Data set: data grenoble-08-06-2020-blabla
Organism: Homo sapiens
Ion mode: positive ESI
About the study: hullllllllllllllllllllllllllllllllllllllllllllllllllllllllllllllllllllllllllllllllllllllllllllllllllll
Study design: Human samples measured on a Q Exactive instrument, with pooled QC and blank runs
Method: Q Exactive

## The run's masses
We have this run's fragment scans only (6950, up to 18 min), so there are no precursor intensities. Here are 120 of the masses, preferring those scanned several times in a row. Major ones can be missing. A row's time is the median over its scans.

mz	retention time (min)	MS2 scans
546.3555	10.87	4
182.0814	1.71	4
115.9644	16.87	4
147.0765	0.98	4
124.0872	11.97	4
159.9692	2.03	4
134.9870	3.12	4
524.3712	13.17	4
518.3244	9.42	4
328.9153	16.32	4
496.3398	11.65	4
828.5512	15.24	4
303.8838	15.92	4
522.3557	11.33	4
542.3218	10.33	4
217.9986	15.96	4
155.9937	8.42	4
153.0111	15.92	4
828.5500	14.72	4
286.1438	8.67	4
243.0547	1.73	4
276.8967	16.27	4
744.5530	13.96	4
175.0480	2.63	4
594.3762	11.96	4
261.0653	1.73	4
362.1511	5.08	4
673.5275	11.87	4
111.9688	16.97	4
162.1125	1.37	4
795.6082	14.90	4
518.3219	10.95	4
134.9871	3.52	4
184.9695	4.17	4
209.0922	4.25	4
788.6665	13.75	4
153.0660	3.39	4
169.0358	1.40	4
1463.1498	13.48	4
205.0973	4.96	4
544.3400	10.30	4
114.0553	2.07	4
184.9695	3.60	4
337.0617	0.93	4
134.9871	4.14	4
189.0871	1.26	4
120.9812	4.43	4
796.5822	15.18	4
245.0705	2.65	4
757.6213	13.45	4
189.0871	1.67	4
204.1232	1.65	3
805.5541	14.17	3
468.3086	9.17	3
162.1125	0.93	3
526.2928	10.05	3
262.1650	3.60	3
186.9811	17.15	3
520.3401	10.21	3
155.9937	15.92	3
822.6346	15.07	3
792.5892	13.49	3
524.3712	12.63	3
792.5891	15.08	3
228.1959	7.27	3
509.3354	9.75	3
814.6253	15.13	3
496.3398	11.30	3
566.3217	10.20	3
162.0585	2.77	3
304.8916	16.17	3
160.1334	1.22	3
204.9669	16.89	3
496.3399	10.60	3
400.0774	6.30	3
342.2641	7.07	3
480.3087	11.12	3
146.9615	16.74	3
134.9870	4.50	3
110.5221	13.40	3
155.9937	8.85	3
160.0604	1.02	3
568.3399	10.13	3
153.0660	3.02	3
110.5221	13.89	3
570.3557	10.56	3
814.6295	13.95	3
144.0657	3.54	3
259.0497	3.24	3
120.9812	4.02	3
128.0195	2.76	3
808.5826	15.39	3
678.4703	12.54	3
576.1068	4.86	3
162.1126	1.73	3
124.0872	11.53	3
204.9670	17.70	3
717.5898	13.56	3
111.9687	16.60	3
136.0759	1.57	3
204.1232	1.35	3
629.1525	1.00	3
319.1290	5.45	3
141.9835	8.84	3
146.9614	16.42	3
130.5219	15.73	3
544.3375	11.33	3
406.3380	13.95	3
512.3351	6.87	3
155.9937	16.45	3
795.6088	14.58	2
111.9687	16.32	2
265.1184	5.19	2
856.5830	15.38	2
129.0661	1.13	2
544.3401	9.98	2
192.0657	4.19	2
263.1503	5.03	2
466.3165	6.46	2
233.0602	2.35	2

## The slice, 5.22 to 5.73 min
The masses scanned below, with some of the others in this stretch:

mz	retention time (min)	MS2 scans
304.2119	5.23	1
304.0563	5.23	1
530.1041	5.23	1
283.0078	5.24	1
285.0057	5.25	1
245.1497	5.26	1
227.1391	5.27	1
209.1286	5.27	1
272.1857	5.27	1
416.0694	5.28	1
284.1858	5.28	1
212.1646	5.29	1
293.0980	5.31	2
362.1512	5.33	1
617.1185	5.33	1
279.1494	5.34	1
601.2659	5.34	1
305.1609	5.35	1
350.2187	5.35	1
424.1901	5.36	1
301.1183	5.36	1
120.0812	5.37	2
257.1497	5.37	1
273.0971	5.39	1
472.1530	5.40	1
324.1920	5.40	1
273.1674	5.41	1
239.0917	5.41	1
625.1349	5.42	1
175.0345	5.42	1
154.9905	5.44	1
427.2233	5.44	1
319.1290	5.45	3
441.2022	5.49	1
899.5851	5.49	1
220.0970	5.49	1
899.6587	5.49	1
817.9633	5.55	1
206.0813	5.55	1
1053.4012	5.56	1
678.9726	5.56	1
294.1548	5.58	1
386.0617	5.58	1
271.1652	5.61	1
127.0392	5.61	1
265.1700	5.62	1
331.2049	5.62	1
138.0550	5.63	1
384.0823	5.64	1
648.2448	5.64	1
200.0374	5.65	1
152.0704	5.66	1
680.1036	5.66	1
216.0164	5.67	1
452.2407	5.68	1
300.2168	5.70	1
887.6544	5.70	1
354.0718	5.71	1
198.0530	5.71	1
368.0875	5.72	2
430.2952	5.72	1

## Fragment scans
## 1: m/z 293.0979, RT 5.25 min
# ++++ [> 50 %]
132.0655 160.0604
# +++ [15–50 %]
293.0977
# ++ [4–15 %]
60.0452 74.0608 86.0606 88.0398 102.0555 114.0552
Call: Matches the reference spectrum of EDTA. Formula C10H16N2O8, ion [M+H]+, structure O=C(O)CN(CCN(CC(=O)O)CC(=O)O)CC(=O)O.
Annotated peaks: 293.0977 precursor; 160.0604 C6H10NO4+ (piece *CCN(CC(=O)O)CC(=O)O); 132.0655 C5H10NO3+; 114.0552 C5H8NO2+; 102.0555 C4H8NO2+; 88.0398 C3H6NO2+; 86.0606 C4H8NO+; 74.0608 C3H8NO+; 60.0452 C2H6NO+

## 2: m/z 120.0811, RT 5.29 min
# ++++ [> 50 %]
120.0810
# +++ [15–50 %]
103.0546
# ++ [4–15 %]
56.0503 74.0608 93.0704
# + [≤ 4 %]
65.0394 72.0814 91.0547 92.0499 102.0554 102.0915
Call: Ion formula C8H10N+; adduct and structure open. (p = 1.00).
Annotated peaks: 120.0810 precursor; 103.0546 C8H7+ (NH3 lost); 93.0704 C7H9+ (HCN lost); 92.0499 C6H6N+ (C2H4 lost); 91.0547 C7H7+ (CH3N lost); 65.0394 C5H5+ (C3H5N lost); 56.0503 C3H6N+ (C5H4 lost)

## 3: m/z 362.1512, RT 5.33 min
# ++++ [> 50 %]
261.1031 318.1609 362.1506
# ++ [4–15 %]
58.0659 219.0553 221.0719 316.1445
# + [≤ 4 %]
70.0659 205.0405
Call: Neutral formula C18H20FN3O4 ([M+H]+); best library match Levofloxacin, SMILES CC1COc2c(N3CCN(C)CC3)c(F)cc3c(=O)c(C(=O)O)cn1c23.
Annotated peaks: 362.1506 precursor; 261.1031 C17H13N2O+; 221.0719 C11H10FN2O2+; 70.0659 C4H8N+; 58.0659 C3H8N+

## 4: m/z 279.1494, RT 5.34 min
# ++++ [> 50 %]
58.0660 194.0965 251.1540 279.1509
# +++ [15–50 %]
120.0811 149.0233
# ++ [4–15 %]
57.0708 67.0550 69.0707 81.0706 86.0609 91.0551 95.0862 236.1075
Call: Ion formula C18H19N2O+; adduct and structure open. (p = 0.97).
Annotated peaks: 279.1509 precursor; 236.1075 C16H14NO+ (C2H5N lost); 194.0965 C14H12N+ (C4H7NO lost); 120.0811 C8H10N+; 95.0862 C7H11+; 91.0551 C7H7+; 86.0609 C4H8NO+; 81.0706 C6H9+; 69.0707 C5H9+; 67.0550 C5H7+; 58.0660 C3H8N+; 57.0708 C4H9+
Structure candidates for C18H18N2O [M+H]+, most likely first: 15% CN1CCN2c3ccccc3Cc3ccccc3C2C1=O (in silico); 85% something else

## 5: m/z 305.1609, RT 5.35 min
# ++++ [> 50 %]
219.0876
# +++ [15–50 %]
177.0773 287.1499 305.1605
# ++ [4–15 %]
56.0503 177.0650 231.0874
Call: Ion C15H21N4O3+, likely [M+H]+ of C15H20N4O3; structure open. (p = 0.91). Likely class: Benzene and substituted derivatives.
Annotated peaks: 305.1605 precursor; 219.0876 C10H11N4O2+ (C5H10O lost); 177.0773 C8H9N4O+; 56.0503 C3H6N+
Structure candidates for C15H20N4O3 [M+H]+, most likely first: 49% CCC(C(C)O)n1ncn(-c2ccc(NC(C)=O)cc2)c1=O; 51% something else

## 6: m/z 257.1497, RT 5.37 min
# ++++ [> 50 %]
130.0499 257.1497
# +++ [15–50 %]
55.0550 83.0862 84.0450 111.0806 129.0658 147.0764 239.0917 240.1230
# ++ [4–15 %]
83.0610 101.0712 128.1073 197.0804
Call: Ion C12H21N2O4+, likely [M+H]+ of C12H20N2O4; structure open. (p = 0.72). Likely class: Carboxylic acids and derivatives.
Annotated peaks: 257.1497 precursor; 240.1230 C12H18NO4+ (NH3 lost); 147.0764 C5H11N2O3+; 130.0499 C5H8NO3+; 129.0658 C5H9N2O2+; 128.1073 C7H14NO+; 111.0806 C7H11O+; 101.0712 C4H9N2O+; 84.0450 C4H6NO+; 83.0862 C6H11+; 83.0610 C4H7N2+; 55.0550 C4H7+
Structure candidates for C12H20N2O4 [M+H]+, most likely first: 17% N(2)-[(2E)-3-methylhex-2-enoyl]-glutamine, CCCC(C)=CC(=O)NC(CCC(N)=O)C(=O)O; 6% 5-amino-2-(hept-2-enoylamino)-5-oxopentanoic acid, CCCCC=CC(=O)NC(CCC(N)=O)C(=O)O (in silico); 77% something else

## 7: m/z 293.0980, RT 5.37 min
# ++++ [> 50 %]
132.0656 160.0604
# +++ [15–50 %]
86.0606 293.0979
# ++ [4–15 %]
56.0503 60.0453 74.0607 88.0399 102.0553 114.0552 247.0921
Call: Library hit: EDTA; C10H16N2O8; [M+H]+; O=C(O)CN(CCN(CC(=O)O)CC(=O)O)CC(=O)O. Belongs to Organic acids and derivatives > Carboxylic acids and derivatives.
Annotated peaks: 293.0979 precursor; 160.0604 C6H10NO4+ (piece *CCN(CC(=O)O)CC(=O)O); 132.0656 C5H10NO3+; 114.0552 C5H8NO2+; 102.0553 C4H8NO2+; 88.0399 C3H6NO2+; 86.0606 C4H8NO+; 74.0607 C3H8NO+; 60.0453 C2H6NO+; 56.0503 C3H6N+

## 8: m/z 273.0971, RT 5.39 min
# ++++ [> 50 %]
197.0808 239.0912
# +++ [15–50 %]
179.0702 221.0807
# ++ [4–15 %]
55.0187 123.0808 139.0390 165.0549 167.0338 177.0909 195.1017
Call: Ion formula C12H17O7+; adduct and structure open.

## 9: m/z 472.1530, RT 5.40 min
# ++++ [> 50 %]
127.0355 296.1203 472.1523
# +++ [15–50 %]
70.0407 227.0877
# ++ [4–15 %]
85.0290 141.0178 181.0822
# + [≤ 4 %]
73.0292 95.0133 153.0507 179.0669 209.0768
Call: Ion C20H24F2N3O8+, likely [M+H]+ of C20H23F2N3O8; structure open. (p = 0.92). Likely class: Organooxygen compounds.
Annotated peaks: 472.1523 precursor; 296.1203 C17H15FN3O+; 85.0290 C4H5O2+; 73.0292 C3H5O2+
Structure candidates for C20H23F2N3O8 [M+H]+, most likely first: 21% O=C(O)C1OC(OCC2COC(Cn3cncn3)(c3ccc(F)cc3F)C2)C(O)C(O)C1O (in silico); 79% something else

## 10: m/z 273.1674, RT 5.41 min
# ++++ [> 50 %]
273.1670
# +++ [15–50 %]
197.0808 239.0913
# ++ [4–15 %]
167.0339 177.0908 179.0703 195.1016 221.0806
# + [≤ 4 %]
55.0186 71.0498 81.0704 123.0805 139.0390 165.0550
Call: Ion formula C12H26NaO5+; adduct and structure open. This ion alone may not settle the call.

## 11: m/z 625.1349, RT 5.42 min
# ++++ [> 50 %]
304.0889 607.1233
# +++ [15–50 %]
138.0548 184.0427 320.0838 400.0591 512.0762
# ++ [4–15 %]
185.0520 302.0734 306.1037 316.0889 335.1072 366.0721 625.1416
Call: Level 4: C24H27BrF2N8O5 | [M+H]+.
Annotated peaks: 625.1416 precursor; 607.1233 C24H26BrF2N8O4+ (H2O lost); 306.1037 C21H12N3+; 138.0548 C7H8NO2+

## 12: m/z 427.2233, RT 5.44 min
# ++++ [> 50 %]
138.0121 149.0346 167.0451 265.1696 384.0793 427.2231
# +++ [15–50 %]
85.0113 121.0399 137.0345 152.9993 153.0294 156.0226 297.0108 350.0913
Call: Small ions: 149.0346 C7H5N2O2+, 137.0345 C6H5N2O2+. No confident formula. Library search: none.

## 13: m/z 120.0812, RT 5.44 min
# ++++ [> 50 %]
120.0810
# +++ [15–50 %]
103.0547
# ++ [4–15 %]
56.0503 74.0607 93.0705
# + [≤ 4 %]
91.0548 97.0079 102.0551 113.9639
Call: Ion formula C8H10N+; adduct and structure open. May be an in-source fragment. (p = 1.00).
Annotated peaks: 120.0810 precursor; 103.0547 C8H7+ (NH3 lost); 93.0705 C7H9+ (HCN lost); 91.0548 C7H7+ (CH3N lost); 56.0503 C3H6N+ (C5H4 lost)

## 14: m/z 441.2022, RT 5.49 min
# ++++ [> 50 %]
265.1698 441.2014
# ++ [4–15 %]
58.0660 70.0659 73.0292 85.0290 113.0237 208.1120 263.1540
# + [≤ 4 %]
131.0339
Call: Tentative composition C24H29N2O6+.

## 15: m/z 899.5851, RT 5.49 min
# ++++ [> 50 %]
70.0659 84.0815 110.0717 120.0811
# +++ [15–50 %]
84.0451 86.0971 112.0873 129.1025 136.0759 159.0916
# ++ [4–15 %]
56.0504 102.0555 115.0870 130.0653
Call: Small ions: 136.0759 C8H10NO+, 130.0653 C9H8N+, 129.1025 C6H13N2O+, 120.0811 C8H10N+, 115.0870 C5H11N2O+, 112.0873 C5H10N3+, 110.0717 C5H8N3+, 102.0555 C4H8NO2+, 86.0971 C5H12N+, 84.0815 C5H10N+, 84.0451 C4H6NO+, 70.0659 C4H8N+. No confident formula. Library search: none.

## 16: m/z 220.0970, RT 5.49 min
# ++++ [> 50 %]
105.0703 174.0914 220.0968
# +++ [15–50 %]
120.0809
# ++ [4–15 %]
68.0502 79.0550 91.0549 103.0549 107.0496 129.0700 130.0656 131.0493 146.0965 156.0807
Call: Ion formula C12H14NO3+; adduct and structure open. (p = 0.98). Likely class: Carboxylic acids and derivatives.
Annotated peaks: 220.0968 precursor; 174.0914 C11H12NO+ (CH2O2 lost); 156.0807 C11H10N+ (CH2O2 + H2O lost); 146.0965 C10H12N+ (C2H2O3 lost); 131.0493 C9H7O+ (C3H7NO2 lost); 130.0656 C9H8N+ (C3H6O3 lost); 129.0700 C10H9+ (C2H5NO3 lost); 120.0809 C8H10N+; 107.0496 C7H7O+; 105.0703 C8H9+; 103.0549 C8H7+; 91.0549 C7H7+; 79.0550 C6H7+; 68.0502 C4H6N+

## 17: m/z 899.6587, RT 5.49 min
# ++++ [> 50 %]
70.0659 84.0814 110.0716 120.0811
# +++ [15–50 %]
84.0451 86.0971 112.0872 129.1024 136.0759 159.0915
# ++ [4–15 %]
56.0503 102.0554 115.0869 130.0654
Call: Small ions: 136.0759 C8H10NO+, 130.0654 C9H8N+, 129.1024 C6H13N2O+, 120.0811 C8H10N+, 115.0869 C5H11N2O+, 112.0872 C5H10N3+, 110.0716 C5H8N3+, 102.0554 C4H8NO2+, 86.0971 C5H12N+, 84.0814 C5H10N+, 84.0451 C4H6NO+, 70.0659 C4H8N+. No confident formula. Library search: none.

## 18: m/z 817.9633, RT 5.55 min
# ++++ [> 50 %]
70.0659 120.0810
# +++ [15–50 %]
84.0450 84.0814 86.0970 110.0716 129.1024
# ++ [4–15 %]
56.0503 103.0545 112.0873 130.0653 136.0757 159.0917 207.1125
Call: Small ions: 136.0757 C8H10NO+, 130.0653 C9H8N+, 129.1024 C6H13N2O+, 120.0810 C8H10N+, 112.0873 C5H10N3+, 110.0716 C5H8N3+, 103.0545 C8H7+, 86.0970 C5H12N+, 84.0814 C5H10N+, 84.0450 C4H6NO+, 70.0659 C4H8N+. No confident formula. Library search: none.

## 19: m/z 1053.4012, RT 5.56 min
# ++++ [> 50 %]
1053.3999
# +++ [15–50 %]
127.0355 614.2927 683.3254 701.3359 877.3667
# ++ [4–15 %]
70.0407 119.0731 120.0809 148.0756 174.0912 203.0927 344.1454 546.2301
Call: Ion C49H59F2N8O16+, likely [M+H]+ of C49H58F2N8O16; structure open. (p = 0.82).
Annotated peaks: 1053.3999 precursor; 120.0809 C8H10N+

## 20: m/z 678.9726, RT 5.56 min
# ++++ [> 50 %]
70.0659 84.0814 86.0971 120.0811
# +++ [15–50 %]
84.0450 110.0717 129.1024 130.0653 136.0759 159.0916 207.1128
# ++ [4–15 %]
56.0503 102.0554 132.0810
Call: Small ions: 136.0759 C8H10NO+, 132.0810 C9H10N+, 130.0653 C9H8N+, 129.1024 C6H13N2O+, 120.0811 C8H10N+, 110.0717 C5H8N3+, 102.0554 C4H8NO2+, 86.0971 C5H12N+, 84.0814 C5H10N+, 84.0450 C4H6NO+, 70.0659 C4H8N+. No confident formula. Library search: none.

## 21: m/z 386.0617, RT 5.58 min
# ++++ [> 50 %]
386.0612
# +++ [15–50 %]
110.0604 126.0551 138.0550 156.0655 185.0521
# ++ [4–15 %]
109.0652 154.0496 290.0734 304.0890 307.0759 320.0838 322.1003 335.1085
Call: Ion C15H14F2N3O5S+, likely [M+H]+ of C15H13F2N3O5S; structure open. (p = 0.93).
Annotated peaks: 386.0612 precursor; 322.1003 C15H14F2N3O3+ (O2S lost); 290.0734 C14H14N2O3S+•; 138.0550 C7H8NO2+; 126.0551 C6H8NO2+; 110.0604 C6H8NO+; 109.0652 C7H9O+
Structure candidates for C15H13F2N3O5S [M+H]+, most likely first: 18% COc1c(CS(=O)(=O)c2nc3ccc(OC(F)F)cc3[nH]2)[nH]ccc1=O (in silico); 82% something else

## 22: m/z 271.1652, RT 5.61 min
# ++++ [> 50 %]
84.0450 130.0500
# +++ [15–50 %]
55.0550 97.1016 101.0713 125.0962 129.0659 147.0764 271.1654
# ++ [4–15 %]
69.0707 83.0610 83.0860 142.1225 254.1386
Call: Ion C13H23N2O4+, likely [M+H]+ of C13H22N2O4; structure open. (p = 0.91).
Annotated peaks: 271.1654 precursor; 147.0764 C5H11N2O3+; 142.1225 C8H16NO+; 130.0500 C5H8NO3+; 129.0659 C5H9N2O2+; 125.0962 C8H13O+; 101.0713 C4H9N2O+; 97.1016 C7H13+; 84.0450 C4H6NO+; 83.0860 C6H11+; 83.0610 C4H7N2+; 69.0707 C5H9+; 55.0550 C4H7+

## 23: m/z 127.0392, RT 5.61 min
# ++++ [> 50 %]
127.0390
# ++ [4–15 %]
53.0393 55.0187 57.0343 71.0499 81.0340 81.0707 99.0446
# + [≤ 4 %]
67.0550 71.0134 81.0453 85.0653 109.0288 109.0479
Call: Ion formula C6H7O3+; adduct and structure open. (p = 1.00).
Annotated peaks: 127.0390 precursor; 109.0288 C6H5O2+ (H2O lost); 99.0446 C5H7O2+ (CO lost); 81.0340 C5H5O+ (CH2O2 lost); 71.0499 C4H7O+ (C2O2 lost); 71.0134 C3H3O2+ (C3H4O lost); 57.0343 C3H5O+ (C3H2O2 lost); 55.0187 C3H3O+ (C3H4O2 lost); 53.0393 C4H5+ (C2H2O3 lost)

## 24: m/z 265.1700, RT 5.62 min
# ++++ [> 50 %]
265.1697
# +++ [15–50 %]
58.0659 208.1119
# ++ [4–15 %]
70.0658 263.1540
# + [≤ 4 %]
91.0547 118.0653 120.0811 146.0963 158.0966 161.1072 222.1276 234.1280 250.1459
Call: Ion C18H21N2+, likely [M+H]+ of C18H20N2; structure open. (p = 0.94).
Annotated peaks: 265.1697 precursor; 234.1280 C17H16N+ (CH5N lost); 222.1276 C16H16N+ (C2H5N lost); 208.1119 C15H14N+ (C3H7N lost); 161.1072 C10H13N2+; 158.0966 C11H12N+; 146.0963 C10H12N+; 120.0811 C8H10N+; 118.0653 C8H8N+; 91.0547 C7H7+; 70.0658 C4H8N+; 58.0659 C3H8N+
Structure candidates for C18H20N2 [M+H]+, most likely first: 18% [CH2-][NH+]1CCN2c3ccccc3Cc3ccccc3C2C1 (in silico); 82% something else

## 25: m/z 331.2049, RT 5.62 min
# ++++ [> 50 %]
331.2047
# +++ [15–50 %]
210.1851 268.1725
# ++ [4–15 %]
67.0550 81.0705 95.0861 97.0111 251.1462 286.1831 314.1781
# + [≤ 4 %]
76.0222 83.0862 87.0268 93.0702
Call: Ion formula C16H31N2O3S+; adduct and structure open. (p = 0.96). Likely class: Carboxylic acids and derivatives.
Annotated peaks: 331.2047 precursor; 210.1851 C13H24NO+; 97.0111 C5H5S+; 95.0861 C7H11+; 93.0702 C7H9+; 87.0268 C4H7S+; 83.0862 C6H11+; 81.0705 C6H9+; 76.0222 C2H6NS+; 67.0550 C5H7+

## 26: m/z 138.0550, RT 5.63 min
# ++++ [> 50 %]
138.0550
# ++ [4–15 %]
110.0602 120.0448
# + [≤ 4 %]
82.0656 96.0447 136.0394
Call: Ion formula C7H8NO2+; adduct and structure open. (p = 0.99).
Annotated peaks: 138.0550 precursor; 120.0448 C7H6NO+ (H2O lost); 110.0602 C6H8NO+ (CO lost); 96.0447 C5H6NO+ (C2H2O lost); 82.0656 C5H8N+ (C2O2 lost)

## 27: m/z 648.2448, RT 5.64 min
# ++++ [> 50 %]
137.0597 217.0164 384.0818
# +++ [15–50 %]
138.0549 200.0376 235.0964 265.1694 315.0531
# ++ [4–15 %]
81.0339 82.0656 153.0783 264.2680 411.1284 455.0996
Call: Tentative composition C28H38N7O9S+. This ion alone may not settle the call. (p = 0.65).
Annotated peaks: 455.0996 C16H19N6O8S+; 384.0818 C16H12N6O6+•; 265.1694 C10H25N4O2S+; 235.0964 C11H13N3O3+•; 153.0783 C6H9N4O+; 138.0549 C7H8NO2+; 137.0597 C8H9O2+; 82.0656 C5H8N+; 81.0339 C5H5O+

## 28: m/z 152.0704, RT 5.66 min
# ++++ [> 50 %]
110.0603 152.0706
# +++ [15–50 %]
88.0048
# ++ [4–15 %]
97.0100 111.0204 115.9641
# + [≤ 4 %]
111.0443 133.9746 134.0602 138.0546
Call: Acetaminophen, CC(=O)Nc1ccc(O)cc1; C8H9NO2, [M+H]+. No standard was run. (p = 0.95).
Annotated peaks: 152.0706 precursor; 138.0546 C7H8NO2+ (CH2 lost); 134.0602 C8H8NO+ (H2O lost); 111.0443 C6H7O2+ (C2H3N lost); 110.0603 C6H8NO+ (C2H2O lost)
Structure candidates for C8H9NO2 [M+H]+, most likely first: 95% Acetaminophen, CC(=O)Nc1ccc(O)cc1; 5% something else

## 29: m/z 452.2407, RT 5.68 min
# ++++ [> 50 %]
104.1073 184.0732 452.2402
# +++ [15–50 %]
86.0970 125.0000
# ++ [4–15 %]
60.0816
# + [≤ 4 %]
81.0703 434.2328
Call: Ion C20H39NO8P+, likely [M+H]+ of C20H38NO8P; structure open. (p = 0.85). Likely class: Glycerophospholipids.
Annotated peaks: 452.2402 precursor; 434.2328 C20H37NO7P+ (H2O lost); 184.0732 C5H15NO4P+; 125.0000 C2H6O4P+; 104.1073 C5H14NO+; 86.0970 C5H12N+; 81.0703 C6H9+; 60.0816 C3H10N+

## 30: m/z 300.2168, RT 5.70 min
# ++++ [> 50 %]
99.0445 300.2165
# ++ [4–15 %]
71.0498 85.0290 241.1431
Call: Ion formula C16H30NO4+; adduct and structure open. (p = 1.00). Likely class: Fatty Acyls.
Annotated peaks: 300.2165 precursor; 99.0445 C5H7O2+; 85.0290 C4H5O2+; 71.0498 C4H7O+
Structure candidates for C16H30NO4 [M]+, most likely first: 24% [4-carboxy-3-[(E)-oct-2-enoyl]oxybutyl]-trimethylazanium, CCCCCC=CC(=O)OC(CC[N+](C)(C)C)CC(=O)O; 76% something else

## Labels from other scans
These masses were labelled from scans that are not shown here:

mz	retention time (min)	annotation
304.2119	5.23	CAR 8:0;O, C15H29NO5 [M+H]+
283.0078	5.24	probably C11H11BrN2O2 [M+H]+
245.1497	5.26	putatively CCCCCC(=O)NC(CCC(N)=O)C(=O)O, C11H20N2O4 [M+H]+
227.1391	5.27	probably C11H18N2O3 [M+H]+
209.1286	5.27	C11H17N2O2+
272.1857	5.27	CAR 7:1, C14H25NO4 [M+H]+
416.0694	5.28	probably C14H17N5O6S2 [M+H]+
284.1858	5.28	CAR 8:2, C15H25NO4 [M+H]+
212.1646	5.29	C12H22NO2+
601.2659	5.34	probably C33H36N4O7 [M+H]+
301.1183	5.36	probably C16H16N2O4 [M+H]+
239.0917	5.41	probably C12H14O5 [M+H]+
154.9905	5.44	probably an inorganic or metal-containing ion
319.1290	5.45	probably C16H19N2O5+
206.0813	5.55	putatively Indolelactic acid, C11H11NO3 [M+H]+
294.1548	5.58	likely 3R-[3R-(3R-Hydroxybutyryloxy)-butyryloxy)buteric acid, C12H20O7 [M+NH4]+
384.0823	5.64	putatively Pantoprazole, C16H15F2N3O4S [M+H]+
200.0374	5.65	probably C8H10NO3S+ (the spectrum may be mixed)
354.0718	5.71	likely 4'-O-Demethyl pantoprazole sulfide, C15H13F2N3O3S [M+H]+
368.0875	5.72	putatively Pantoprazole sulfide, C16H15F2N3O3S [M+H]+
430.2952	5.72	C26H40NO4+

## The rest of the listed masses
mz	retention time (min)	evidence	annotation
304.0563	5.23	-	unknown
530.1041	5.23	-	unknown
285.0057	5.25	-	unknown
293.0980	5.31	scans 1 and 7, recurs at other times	putatively EDTA, C10H16N2O8 [M+H]+, usually a lab contaminant (perhaps background, or a peak's tail)
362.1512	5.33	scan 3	putatively Levofloxacin, C18H20FN3O4 [M+H]+
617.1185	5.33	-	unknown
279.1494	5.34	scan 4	C18H19N2O+
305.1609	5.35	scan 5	probably C15H20N4O3 [M+H]+
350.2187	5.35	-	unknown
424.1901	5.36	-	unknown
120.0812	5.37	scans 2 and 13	C8H10N+
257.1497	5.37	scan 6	probably C12H20N2O4 [M+H]+
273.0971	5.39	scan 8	probably C12H17O7+
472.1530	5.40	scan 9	probably C20H23F2N3O8 [M+H]+
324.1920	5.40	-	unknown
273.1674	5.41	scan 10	probably C12H26NaO5+
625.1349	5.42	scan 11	probably C24H27BrF2N8O5 [M+H]+
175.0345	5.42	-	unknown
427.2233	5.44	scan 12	unknown
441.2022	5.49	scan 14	tentatively C24H29N2O6+
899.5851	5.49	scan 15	unknown
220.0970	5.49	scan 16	C12H14NO3+
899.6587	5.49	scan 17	unknown
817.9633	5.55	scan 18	unknown
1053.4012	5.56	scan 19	probably C49H58F2N8O16 [M+H]+
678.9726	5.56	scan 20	unknown
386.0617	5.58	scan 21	probably C15H13F2N3O5S [M+H]+
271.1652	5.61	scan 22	probably C13H22N2O4 [M+H]+
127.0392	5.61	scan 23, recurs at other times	C6H7O3+ (perhaps background, or a peak's tail)
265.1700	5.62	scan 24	probably C18H20N2 [M+H]+
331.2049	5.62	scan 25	C16H31N2O3S+
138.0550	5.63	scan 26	C7H8NO2+
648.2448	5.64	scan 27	tentatively C28H38N7O9S+
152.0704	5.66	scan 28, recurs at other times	Acetaminophen, C8H9NO2 [M+H]+ (perhaps background, or a peak's tail)
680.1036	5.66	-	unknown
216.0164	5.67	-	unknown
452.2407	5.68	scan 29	probably C20H38NO8P [M+H]+
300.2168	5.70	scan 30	C16H30NO4+
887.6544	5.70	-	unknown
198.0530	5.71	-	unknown